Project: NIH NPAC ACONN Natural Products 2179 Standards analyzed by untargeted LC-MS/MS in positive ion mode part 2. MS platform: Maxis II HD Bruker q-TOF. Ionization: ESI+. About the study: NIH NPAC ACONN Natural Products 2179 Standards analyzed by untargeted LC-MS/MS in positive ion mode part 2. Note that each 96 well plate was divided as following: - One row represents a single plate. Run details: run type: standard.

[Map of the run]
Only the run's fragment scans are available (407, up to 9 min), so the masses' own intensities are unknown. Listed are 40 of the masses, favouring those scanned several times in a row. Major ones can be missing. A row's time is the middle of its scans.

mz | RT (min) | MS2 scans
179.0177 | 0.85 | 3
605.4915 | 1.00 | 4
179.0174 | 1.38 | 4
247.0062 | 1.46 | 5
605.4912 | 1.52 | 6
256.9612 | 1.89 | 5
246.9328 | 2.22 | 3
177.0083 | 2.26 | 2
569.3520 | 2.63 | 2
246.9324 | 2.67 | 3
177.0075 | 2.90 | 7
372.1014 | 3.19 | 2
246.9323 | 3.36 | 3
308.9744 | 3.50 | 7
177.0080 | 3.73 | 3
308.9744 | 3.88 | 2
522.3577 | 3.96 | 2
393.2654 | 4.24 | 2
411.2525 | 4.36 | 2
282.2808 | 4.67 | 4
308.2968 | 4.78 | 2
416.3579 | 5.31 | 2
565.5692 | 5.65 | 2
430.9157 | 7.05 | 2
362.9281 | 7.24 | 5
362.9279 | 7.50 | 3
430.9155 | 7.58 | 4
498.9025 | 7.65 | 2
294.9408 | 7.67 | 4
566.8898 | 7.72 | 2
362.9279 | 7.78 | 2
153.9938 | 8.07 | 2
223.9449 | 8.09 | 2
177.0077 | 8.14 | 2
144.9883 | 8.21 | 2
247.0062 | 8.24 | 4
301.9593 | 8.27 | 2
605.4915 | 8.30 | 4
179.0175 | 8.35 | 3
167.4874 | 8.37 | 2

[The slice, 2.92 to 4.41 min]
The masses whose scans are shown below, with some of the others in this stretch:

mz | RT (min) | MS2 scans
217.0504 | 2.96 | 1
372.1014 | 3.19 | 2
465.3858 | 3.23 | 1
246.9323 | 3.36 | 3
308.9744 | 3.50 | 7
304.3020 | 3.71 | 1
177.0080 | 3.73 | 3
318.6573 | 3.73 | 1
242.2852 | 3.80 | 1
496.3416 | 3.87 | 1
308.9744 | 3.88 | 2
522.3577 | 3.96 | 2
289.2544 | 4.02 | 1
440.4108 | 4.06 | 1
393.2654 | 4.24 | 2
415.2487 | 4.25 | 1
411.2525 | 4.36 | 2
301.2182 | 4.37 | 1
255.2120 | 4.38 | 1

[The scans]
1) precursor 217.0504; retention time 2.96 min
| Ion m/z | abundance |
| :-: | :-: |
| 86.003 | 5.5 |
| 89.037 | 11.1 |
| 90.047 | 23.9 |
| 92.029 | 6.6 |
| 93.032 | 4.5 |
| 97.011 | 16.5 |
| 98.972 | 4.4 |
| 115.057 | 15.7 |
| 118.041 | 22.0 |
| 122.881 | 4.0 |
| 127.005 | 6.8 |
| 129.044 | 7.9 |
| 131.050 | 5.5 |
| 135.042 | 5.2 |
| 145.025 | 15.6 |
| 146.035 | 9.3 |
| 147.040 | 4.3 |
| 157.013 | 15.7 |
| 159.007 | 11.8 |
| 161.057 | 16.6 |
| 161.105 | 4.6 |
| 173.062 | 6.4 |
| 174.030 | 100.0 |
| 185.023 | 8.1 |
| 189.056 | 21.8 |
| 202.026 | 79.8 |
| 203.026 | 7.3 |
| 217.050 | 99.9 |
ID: C12H9O4+; most likely C12H8O4 as [M+H]+. No structure assigned. Confidence 0.94.
Possible structures for C12H8O4 [M+H]+ (probability):
- methoxsalen, COc1c2occc2cc2ccc(=O)oc12: 9%
- sphondin, COc1cc2ccc(=O)oc2c2ccoc12: 5%
- Isobergaptene, COc1cc2occc2c2oc(=O)ccc12: 4%
- none of these: 82%

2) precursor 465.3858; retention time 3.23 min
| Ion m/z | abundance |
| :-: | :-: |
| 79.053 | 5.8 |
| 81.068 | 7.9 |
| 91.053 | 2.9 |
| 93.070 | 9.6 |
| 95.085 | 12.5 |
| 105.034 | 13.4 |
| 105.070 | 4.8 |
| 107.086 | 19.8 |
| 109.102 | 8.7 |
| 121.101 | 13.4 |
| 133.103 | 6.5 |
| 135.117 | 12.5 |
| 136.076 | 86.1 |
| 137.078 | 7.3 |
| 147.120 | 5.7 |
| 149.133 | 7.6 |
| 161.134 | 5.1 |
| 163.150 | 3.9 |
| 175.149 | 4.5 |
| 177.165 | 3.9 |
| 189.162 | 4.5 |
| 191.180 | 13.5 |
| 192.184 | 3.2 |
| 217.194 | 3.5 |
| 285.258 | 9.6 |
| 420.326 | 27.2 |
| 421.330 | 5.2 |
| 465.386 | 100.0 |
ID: C31H49N2O+; most likely C31H48N2O as [M+H]+. No structure assigned. Confidence 0.98. Likely class: Steroids and steroid derivatives.

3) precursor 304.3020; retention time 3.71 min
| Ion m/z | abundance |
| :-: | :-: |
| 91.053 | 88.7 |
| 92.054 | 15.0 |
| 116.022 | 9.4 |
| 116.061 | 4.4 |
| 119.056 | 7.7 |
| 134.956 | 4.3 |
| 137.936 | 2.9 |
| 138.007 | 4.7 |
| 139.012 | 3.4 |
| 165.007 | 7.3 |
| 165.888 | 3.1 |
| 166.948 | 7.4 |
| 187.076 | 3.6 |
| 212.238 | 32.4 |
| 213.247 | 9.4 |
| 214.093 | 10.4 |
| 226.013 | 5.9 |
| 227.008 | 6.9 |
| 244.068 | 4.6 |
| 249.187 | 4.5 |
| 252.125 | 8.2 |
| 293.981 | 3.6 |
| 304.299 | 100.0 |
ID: The ion is C21H38N+. Confidence 0.94. Likely class: Benzene and substituted derivatives.

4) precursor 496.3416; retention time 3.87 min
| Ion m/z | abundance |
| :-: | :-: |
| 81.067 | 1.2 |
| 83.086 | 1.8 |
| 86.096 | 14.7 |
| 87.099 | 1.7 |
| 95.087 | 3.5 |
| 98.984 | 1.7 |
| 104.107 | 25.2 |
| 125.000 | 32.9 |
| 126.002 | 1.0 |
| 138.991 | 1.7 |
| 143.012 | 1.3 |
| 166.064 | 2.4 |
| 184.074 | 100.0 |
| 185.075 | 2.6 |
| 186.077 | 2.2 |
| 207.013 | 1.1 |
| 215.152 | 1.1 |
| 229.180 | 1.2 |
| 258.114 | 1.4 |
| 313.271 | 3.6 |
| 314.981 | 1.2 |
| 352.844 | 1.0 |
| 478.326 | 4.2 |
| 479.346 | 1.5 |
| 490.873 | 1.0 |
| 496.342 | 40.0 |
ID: The ion is C24H51NO7P+. Confidence 0.99. Likely class: Glycerophospholipids.

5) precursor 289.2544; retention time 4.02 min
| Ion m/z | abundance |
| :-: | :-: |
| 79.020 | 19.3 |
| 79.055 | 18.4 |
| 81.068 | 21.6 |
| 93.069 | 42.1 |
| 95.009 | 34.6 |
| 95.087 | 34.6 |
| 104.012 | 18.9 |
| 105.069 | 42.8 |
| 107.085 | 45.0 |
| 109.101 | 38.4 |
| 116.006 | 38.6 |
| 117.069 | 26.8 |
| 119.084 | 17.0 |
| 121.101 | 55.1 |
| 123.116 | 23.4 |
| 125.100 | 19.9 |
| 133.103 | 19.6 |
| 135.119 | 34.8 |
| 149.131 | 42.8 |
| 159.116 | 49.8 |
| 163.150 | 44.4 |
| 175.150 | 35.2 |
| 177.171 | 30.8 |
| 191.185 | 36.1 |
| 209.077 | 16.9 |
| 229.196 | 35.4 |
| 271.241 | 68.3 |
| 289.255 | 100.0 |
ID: The ion is C20H33O+. Confidence 0.99.

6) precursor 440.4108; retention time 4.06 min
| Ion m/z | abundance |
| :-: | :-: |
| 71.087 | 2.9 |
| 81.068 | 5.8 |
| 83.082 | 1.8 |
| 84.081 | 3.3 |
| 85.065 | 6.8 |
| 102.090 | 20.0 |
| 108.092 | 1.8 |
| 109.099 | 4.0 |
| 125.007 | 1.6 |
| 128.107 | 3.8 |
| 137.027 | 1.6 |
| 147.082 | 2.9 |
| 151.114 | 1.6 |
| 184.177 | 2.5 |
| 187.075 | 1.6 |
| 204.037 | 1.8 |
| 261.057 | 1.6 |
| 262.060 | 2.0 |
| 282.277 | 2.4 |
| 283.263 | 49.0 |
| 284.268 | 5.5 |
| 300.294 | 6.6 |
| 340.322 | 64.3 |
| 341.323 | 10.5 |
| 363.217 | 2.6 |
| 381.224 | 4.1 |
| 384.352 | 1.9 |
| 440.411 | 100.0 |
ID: C27H54NO3+; most likely C27H53NO3 as [M+H]+. No structure assigned. Confidence 0.92.
Possible structures for C27H53NO3 [M+H]+ (probability):
- CCCCCCCCCCCCCCCC(=O)OCCN1C(C)(C)CC(O)CC1(C)C (in silico): 20%
- none of these: 80%

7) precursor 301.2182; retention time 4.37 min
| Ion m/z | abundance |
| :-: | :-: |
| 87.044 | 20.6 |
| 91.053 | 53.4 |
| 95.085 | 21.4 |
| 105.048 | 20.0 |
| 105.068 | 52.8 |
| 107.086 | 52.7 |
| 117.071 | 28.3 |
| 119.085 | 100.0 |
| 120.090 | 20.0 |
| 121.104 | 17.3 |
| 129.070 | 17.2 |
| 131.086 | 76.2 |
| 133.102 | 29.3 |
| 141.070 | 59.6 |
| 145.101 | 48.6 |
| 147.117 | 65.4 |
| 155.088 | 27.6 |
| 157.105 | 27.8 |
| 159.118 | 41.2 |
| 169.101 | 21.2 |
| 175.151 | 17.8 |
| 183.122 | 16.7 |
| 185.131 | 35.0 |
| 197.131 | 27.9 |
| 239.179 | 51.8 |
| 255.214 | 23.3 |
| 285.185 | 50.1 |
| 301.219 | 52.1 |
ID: The ion is C20H29O2+. Confidence 0.91.
Possible structures for C20H28O2 [M+H]+ (probability):
- Grandiflorenic acid, C=C1CC23CCC4C(C)(C(=O)O)CCCC4(C)C2=CCC1C3: 14%
- none of these: 86%

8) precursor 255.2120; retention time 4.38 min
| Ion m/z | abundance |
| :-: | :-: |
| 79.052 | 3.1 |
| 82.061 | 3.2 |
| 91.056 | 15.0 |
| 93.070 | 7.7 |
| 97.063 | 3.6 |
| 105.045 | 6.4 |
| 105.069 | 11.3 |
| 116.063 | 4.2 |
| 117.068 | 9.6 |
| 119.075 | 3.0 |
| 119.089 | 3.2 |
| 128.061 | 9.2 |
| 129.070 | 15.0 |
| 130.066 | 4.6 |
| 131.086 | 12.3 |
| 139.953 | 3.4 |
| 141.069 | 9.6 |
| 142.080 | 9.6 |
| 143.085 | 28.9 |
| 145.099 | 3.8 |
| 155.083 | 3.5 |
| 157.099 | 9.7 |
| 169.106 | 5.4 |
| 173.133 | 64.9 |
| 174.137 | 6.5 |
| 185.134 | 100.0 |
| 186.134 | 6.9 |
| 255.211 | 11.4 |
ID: The ion is C19H27+. Confidence 0.99.
Possible structures (probability):
- 18-Norabieta-8,11,13-trien-4-ol, CC(C)c1ccc2c(c1)CCC1C(C)(O)CCCC21C as [M+H-H2O]+: 30%
- CC1=CCCC2(C)c3ccc(C(C)C)cc3CCC12 as [M+H]+ (in silico): 6%
- CC1=CCC2(C)c3ccc(C(C)C)cc3CCC2C1 as [M+H]+: 4%
- none of these: 60%

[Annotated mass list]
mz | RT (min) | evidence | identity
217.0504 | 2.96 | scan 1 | probably C12H8O4 [M+H]+
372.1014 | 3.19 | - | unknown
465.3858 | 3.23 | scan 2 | probably C31H48N2O [M+H]+
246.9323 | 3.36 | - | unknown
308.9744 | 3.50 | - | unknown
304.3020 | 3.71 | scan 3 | C21H38N+
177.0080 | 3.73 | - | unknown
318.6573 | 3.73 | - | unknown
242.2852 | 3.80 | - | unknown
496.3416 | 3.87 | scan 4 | C24H51NO7P+
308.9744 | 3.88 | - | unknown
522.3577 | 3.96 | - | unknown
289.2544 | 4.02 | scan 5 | C20H33O+
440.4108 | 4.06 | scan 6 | probably C27H53NO3 [M+H]+
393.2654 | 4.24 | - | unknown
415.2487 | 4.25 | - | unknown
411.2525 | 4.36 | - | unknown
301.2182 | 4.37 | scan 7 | C20H29O2+
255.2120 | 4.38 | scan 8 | C19H27+